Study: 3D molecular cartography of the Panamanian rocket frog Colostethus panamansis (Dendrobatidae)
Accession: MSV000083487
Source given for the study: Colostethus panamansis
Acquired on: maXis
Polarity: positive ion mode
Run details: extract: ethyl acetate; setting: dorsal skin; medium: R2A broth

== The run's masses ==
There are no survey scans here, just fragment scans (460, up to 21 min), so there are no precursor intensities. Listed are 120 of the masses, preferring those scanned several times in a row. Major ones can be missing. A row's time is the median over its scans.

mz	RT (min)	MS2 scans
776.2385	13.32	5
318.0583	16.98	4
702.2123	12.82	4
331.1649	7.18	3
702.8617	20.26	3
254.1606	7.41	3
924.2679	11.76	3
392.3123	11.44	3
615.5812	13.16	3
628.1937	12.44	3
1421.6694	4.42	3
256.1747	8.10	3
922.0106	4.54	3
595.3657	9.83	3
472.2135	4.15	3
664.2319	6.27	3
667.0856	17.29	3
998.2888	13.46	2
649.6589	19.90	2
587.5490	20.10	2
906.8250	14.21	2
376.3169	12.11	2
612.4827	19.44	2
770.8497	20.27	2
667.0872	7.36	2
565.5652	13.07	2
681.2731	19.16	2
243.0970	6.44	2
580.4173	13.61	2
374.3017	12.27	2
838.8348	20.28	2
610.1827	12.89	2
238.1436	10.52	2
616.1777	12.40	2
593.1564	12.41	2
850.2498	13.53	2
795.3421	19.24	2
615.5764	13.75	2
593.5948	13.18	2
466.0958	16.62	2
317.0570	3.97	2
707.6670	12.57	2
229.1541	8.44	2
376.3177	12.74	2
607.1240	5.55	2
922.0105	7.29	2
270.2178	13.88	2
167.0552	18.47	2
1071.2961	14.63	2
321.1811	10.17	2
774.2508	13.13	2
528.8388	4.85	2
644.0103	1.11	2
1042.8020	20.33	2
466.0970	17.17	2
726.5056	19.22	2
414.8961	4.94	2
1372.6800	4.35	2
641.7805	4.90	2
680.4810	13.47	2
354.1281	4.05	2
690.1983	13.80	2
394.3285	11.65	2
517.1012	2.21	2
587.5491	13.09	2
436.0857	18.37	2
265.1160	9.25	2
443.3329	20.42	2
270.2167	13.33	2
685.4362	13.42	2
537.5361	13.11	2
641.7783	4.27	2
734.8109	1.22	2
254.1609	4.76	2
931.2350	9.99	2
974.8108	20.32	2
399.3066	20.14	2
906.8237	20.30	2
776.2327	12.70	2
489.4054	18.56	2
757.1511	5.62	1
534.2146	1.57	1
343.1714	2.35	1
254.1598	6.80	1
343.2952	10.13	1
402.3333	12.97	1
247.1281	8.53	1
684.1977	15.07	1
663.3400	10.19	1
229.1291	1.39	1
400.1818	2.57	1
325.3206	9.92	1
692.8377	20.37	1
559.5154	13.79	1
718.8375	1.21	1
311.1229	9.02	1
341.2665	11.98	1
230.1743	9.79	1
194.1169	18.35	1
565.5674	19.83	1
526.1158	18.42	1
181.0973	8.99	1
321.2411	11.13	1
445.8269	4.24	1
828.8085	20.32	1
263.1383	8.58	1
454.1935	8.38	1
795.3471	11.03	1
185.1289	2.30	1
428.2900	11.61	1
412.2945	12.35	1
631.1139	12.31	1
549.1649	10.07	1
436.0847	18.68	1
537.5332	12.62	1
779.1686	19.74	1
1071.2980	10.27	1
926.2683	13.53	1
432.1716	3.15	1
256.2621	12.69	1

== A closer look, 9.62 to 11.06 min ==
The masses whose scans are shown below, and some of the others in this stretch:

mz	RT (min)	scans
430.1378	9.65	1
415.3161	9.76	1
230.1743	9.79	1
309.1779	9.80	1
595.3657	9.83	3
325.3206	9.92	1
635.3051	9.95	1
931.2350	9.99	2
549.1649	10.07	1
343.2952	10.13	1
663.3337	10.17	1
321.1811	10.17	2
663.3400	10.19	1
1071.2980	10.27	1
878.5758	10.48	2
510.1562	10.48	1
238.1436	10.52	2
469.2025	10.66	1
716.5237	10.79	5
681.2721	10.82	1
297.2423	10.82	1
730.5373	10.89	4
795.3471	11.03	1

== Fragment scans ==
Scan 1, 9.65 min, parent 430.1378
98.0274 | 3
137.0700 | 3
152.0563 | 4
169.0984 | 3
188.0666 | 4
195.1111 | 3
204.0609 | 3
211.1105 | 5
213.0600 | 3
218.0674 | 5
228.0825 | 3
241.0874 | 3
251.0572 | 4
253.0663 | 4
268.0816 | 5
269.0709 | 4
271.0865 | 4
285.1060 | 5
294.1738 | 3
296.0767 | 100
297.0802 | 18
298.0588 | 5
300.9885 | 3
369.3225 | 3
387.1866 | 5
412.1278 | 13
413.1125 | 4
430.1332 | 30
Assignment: Losses from the precursor: H2O to 412.1278. Ranked ion formulas (unconfirmed): C22H21N3NaO5+, score 0.38; C18H24NO11+, score 0.28; C24H20N3O5+, score 0.17.

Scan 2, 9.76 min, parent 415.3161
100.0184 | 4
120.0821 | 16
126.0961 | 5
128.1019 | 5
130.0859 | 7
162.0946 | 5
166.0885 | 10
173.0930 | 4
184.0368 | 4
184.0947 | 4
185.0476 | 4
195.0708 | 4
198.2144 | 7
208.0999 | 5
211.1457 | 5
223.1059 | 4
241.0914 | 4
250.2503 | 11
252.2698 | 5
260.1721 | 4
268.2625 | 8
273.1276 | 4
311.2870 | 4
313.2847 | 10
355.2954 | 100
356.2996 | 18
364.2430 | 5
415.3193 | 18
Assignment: Losses from the precursor: C2H4O2 to 355.2954. Ranked ion formulas (unconfirmed): C22H43N2O5+, score 0.20.

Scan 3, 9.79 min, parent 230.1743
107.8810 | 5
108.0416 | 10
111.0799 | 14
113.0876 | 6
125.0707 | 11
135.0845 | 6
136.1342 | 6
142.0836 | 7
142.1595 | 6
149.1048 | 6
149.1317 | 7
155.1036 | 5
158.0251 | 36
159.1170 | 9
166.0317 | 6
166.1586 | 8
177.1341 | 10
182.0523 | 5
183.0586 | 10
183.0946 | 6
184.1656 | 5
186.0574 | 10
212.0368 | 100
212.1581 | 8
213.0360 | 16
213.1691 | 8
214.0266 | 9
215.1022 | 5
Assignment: Tentative composition C12H24NO3+. Much of the strong signal is not assigned to this ion.

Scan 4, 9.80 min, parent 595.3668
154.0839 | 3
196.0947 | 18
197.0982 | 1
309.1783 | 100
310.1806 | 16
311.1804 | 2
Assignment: Tentative composition C28H52N4NaO8+.

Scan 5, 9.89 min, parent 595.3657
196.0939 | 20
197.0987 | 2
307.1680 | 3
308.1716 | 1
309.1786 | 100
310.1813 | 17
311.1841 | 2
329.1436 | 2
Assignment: Tentative composition C28H52N4NaO8+.

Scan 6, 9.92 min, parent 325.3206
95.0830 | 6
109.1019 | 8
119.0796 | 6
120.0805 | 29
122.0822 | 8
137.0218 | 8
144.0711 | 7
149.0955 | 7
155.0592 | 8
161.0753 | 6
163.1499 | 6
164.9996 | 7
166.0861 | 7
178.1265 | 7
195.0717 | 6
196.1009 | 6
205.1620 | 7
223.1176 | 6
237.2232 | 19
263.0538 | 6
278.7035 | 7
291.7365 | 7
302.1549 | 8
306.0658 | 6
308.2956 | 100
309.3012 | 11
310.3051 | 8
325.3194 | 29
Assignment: Likely formula C20H40N2O ([M+H]+, ion C20H41N2O+).
Annotated peaks: 109.1019 C8H13+; 120.0805 C8H10N+; 149.0955 C10H13O+; 163.1499 C12H19+; 237.2232 C16H29O+ (loss of C4H12N2); 308.2956 C20H38NO+ (loss of NH3); 325.3194 precursor

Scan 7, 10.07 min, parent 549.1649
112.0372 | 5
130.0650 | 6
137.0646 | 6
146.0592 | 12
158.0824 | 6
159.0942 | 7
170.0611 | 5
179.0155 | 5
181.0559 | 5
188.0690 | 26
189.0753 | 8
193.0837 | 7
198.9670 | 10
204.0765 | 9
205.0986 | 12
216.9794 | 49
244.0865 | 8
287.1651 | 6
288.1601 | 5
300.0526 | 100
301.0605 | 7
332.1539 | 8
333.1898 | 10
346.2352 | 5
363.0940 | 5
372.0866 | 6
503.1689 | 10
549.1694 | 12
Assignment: Ranked ion formulas (unconfirmed): C24H29N4O9S+, score 0.12.

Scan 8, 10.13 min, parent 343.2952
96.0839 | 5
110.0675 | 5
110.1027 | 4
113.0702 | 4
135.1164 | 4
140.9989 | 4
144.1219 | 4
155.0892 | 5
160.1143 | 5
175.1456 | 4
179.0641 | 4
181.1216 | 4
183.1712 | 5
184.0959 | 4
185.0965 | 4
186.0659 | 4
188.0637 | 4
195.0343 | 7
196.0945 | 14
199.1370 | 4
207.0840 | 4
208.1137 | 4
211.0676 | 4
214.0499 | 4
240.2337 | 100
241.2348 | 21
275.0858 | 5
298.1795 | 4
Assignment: Tentative composition C19H39N2O3+.
Annotated peaks: 113.0702 C5H9N2O+; 175.1456 C8H19N2O2+; 181.1216 C11H17O2+; 240.2337 C15H30NO+

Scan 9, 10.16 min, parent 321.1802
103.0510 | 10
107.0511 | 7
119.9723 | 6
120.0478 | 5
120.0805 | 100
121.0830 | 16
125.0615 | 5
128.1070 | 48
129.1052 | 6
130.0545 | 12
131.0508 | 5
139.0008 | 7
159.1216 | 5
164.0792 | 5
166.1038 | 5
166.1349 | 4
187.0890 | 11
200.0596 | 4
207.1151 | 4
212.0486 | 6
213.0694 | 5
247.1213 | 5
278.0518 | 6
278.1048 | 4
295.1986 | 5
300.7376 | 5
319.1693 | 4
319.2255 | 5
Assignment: Likely formula C17H24N2O4 ([M+H]+, ion C17H25N2O4+). Likely class: Carboxylic acids and derivatives.
Annotated peaks: 103.0510 C3H7N2O2+; 120.0805 C8H10N+; 125.0615 C7H9O2+; 128.1070 C7H14NO+; 131.0508 C9H7O+
Candidates for C17H24N2O4 [M+H]+, with the chance of each: 14% CC(=O)NC(CC(C)C)C(=O)NC(Cc1ccccc1)C(=O)O; 11% CC(=O)NC(Cc1ccccc1)C(=O)NC(CC(C)C)C(=O)O; 75% none of these

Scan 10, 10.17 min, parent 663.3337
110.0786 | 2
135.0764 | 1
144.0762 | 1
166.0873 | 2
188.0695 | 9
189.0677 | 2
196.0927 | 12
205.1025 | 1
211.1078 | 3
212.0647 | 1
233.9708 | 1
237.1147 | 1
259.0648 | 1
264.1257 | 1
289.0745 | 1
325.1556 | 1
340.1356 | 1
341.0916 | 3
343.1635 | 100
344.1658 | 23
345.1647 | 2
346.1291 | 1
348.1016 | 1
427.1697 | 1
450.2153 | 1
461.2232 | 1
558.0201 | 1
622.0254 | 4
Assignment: Elutes with scan 9, and together they fit one molecule, C17H24N2O4, as [M+H]+ there and [2M+Na]+ here. That would make the ion C34H48N4NaO8+.

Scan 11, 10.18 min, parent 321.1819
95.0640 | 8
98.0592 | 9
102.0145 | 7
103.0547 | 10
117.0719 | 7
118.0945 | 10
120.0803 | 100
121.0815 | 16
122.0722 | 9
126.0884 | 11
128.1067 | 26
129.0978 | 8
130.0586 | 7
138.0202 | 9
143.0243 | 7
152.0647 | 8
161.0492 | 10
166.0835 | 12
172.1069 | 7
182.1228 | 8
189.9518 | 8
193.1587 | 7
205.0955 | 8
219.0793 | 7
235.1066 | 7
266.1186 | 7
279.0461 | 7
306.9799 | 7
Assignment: Likely formula C17H24N2O4 ([M+H]+, ion C17H25N2O4+). Likely class: Carboxylic acids and derivatives.
Annotated peaks: 98.0592 C5H8NO+; 103.0547 C8H7+; 120.0803 C8H10N+; 128.1067 C7H14NO+; 138.0202 C6H4NO3+; 193.1587 C13H21O+; 205.0955 C11H13N2O2+; 235.1066 C12H15N2O3+ (loss of C5H10O)
Candidates for C17H24N2O4 [M+H]+, with the chance of each: 14% CC(=O)NC(CC(C)C)C(=O)NC(Cc1ccccc1)C(=O)O; 11% CC(=O)NC(Cc1ccccc1)C(=O)NC(CC(C)C)C(=O)O; 75% none of these

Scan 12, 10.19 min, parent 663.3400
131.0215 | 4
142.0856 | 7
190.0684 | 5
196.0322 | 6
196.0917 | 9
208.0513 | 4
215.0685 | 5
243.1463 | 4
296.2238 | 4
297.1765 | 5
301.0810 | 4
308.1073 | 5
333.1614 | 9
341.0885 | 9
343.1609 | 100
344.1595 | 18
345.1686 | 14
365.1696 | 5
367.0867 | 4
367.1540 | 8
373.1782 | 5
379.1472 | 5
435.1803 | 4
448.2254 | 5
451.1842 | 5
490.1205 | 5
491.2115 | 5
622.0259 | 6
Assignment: Appears at about the same time as scan 9, and the two masses fit one molecule, C17H24N2O4, as [M+H]+ there and [2M+Na]+ here. So this ion is probably C34H48N4NaO8+.
Annotated peaks: 190.0684 C5H13NNaO5+; 196.0322 C5H7N3NaO4+; 196.0917 C5H14N3O5+; 296.2238 C17H30NO3+

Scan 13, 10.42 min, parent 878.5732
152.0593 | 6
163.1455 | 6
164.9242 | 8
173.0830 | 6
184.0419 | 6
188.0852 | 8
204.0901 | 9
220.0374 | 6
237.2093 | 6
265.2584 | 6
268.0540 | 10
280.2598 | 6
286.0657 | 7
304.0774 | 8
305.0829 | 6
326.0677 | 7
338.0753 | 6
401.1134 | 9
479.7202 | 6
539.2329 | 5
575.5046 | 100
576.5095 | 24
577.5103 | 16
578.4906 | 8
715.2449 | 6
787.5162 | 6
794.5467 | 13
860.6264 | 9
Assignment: Tentative composition C45H85NO13P+.
Annotated peaks: 305.0829 C19H13O4+; 326.0677 C17H12NO6+; 575.5046 C37H67O4+; 578.4906 C32H69NO5P+; 787.5162 C42H76O11P+ (loss of C3H9NO2)

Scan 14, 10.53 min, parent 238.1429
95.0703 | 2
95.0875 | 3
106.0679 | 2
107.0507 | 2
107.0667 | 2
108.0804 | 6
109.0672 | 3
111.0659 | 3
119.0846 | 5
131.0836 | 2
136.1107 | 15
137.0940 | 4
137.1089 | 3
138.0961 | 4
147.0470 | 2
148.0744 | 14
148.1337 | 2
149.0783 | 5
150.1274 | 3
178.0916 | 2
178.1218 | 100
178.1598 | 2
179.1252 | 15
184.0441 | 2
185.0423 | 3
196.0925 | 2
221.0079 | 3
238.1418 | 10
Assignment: Likely formula C13H19NO3 ([M+H]+, ion C13H20NO3+).
Annotated peaks: 108.0804 C7H10N+; 119.0846 C9H11+; 136.1107 C9H14N+; 148.0744 C9H10NO+ (loss of C4H10O2); 178.1218 C11H16NO+ (loss of C2H4O2); 238.1418 precursor

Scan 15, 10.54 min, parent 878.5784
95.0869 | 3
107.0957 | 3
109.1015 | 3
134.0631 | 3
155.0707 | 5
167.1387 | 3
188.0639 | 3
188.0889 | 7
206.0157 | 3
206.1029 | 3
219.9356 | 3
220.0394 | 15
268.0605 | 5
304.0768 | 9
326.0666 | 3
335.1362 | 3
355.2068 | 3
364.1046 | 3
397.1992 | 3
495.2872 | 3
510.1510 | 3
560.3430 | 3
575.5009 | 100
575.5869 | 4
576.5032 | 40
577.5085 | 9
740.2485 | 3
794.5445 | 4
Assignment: Likely formula C45H84NO13P ([M+H]+, ion C45H85NO13P+). Likely class: Glycerophospholipids.
Annotated peaks: 155.0707 C8H11O3+

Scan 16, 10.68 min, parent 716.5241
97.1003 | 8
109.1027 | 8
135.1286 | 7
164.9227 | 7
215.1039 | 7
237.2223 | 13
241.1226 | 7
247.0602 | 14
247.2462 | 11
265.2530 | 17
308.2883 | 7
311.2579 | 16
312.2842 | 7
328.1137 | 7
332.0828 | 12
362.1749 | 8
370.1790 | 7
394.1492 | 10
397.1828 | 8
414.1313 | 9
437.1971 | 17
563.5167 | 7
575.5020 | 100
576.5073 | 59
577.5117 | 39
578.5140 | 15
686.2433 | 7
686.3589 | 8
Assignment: Lipid: PE 34:2 (C39H74NO8P, [M+H]+).
Annotated peaks: 97.1003 C7H13+; 109.1027 C8H13+; 215.1039 C7H20O5P+; 237.2223 C16H29O+; 265.2530 C18H33O+; 311.2579 C19H35O3+; 563.5167 C33H72O4P+; 575.5020 C37H67O4+; 576.5073 C33H71NO4P+

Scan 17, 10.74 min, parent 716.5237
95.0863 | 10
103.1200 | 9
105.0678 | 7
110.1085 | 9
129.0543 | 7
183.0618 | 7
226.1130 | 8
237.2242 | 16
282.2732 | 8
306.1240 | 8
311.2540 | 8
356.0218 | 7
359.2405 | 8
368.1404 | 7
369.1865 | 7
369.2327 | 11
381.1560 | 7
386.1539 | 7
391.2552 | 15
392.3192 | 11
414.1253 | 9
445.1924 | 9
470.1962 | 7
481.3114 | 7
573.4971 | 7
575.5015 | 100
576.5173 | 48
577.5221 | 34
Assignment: phosphatidylethanolamine; PE 34:2; C39H74NO8P; [M+H]+. Only the total of carbons and double bonds is known.
Annotated peaks: 95.0863 C7H11+; 129.0543 C6H9O3+; 237.2242 C16H29O+; 306.1240 C16H21NO3P+; 392.3192 C24H42NO3+; 573.4971 C34H70O4P+; 575.5015 C37H67O4+; 577.5221 C37H69O4+

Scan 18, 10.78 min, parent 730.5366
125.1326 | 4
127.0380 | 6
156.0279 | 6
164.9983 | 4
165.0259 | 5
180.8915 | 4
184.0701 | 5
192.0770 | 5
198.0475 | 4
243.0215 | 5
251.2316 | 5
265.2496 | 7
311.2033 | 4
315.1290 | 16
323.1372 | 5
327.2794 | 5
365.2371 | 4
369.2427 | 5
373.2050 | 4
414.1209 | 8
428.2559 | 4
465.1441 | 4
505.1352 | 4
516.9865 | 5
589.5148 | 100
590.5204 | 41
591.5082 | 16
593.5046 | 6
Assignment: Composition C40H77NO8P+; not identified further.
Annotated peaks: 125.1326 C9H17+; 127.0380 C6H7O3+; 156.0279 C6H6NO4+; 192.0770 C7H15NO3P+; 265.2496 C18H33O+; 428.2559 C22H39NO5P+; 591.5082 C34H72O5P+

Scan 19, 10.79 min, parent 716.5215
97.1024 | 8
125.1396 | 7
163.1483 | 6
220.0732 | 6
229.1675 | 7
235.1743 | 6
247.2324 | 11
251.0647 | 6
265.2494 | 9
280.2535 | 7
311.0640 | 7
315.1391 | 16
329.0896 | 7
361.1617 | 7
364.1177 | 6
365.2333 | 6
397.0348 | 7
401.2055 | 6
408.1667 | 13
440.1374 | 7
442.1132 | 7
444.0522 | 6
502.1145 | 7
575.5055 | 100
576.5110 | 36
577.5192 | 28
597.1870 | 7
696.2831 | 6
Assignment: PE 34:2, C39H74NO8P, [M+H]+; phosphatidylethanolamine by its class-specific fragments.
Annotated peaks: 97.1024 C7H13+; 163.1483 C12H19+; 365.2333 C21H33O5+; 401.2055 C20H34O6P+; 575.5055 C37H67O4+; 577.5192 C37H69O4+

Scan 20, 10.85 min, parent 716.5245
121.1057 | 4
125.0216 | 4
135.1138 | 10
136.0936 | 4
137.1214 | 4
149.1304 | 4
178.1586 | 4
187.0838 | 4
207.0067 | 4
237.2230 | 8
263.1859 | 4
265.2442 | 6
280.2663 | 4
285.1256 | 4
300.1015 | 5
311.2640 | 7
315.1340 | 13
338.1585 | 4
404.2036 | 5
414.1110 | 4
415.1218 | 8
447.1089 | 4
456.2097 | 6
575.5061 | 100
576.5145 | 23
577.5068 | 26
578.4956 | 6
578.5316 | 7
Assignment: [M+H]+ of PE 34:2, C39H74NO8P (rule-based lipid annotation).
Annotated peaks: 125.0216 C6H5O3+; 237.2230 C16H29O+; 263.1859 C13H27O5+; 280.2663 C18H34NO+; 315.1340 C15H24O5P+; 575.5061 C37H67O4+

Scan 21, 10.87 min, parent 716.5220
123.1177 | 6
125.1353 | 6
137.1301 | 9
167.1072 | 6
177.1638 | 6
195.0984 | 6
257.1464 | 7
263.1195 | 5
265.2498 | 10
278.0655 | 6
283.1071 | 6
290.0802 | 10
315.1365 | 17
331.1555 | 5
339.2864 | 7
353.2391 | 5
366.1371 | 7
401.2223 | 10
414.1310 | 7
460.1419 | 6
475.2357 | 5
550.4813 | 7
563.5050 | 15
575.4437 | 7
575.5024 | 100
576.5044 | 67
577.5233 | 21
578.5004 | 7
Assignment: Fragments are those of a phosphatidylethanolamine. Mass fits PE 34:2, C39H74NO8P, as [M+H]+.
Annotated peaks: 123.1177 C9H15+; 167.1072 C10H15O2+; 177.1638 C13H21+; 265.2498 C18H33O+; 283.1071 C14H20O4P+; 339.2864 C21H39O3+; 563.5050 C36H67O4+; 575.4437 C32H64O6P+; 575.5024 C37H67O4+; 577.5233 C37H69O4+

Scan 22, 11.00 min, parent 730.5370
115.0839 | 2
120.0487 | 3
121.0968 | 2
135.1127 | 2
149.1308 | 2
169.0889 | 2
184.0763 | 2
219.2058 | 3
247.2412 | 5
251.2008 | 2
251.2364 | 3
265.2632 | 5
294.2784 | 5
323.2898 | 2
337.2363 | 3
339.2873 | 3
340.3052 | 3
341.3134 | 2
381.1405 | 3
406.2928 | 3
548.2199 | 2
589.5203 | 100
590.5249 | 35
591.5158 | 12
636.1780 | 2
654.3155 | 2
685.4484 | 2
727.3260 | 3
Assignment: Level 3: PE 35:2 | C40H76NO8P | [M+H]+.
Annotated peaks: 247.2412 C18H31+; 294.2784 C19H36NO+; 589.5203 C38H69O4+

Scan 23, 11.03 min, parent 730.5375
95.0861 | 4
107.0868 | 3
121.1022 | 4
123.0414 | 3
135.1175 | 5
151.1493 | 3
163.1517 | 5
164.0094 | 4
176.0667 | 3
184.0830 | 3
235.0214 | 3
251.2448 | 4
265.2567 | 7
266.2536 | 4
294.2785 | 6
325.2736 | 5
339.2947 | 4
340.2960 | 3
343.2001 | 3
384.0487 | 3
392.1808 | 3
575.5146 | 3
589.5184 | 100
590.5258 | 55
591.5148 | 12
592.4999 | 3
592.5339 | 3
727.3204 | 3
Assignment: Level 3: PE 35:2 | C40H76NO8P | [M+H]+. Only the total of carbons and double bonds is known.
Annotated peaks: 121.1022 C9H13+; 135.1175 C10H15+; 294.2785 C19H36NO+; 325.2736 C20H37O3+; 589.5184 C38H69O4+; 590.5258 C34H73NO4P+

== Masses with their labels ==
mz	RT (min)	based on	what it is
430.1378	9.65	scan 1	unknown
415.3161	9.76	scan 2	unknown
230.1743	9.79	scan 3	tentatively C12H24NO3+ (the spectrum may be mixed)
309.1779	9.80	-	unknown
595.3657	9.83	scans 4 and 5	tentatively C28H52N4NaO8+
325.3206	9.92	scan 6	probably C20H40N2O [M+H]+
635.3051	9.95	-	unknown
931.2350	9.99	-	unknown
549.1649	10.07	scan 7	unknown
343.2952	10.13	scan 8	tentatively C19H39N2O3+
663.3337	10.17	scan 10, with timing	probably [2M+Na]+ of the molecule that gives 321.1811 (C17H24N2O4)
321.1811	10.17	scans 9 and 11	probably C17H24N2O4 [M+H]+
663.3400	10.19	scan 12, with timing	probably [2M+Na]+ of the molecule that gives 321.1811 (C17H24N2O4)
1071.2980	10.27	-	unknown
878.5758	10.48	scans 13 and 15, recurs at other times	probably C45H84NO13P [M+H]+ (perhaps background, or a peak's tail)
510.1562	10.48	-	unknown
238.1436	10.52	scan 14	probably C13H19NO3 [M+H]+
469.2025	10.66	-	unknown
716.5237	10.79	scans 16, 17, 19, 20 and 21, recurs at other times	PE 34:2, C39H74NO8P [M+H]+ (perhaps background, or a peak's tail)
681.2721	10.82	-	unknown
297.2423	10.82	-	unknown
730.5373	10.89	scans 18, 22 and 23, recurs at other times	PE 35:2, C40H76NO8P [M+H]+ (perhaps background, or a peak's tail)
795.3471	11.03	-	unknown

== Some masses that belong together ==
- At 10.17 min, 3 masses probably come from one molecule, C17H24N2O4: 321.1811 [M+H]+, 663.3337 [2M+Na]+ and 663.3400 [2M+Na]+.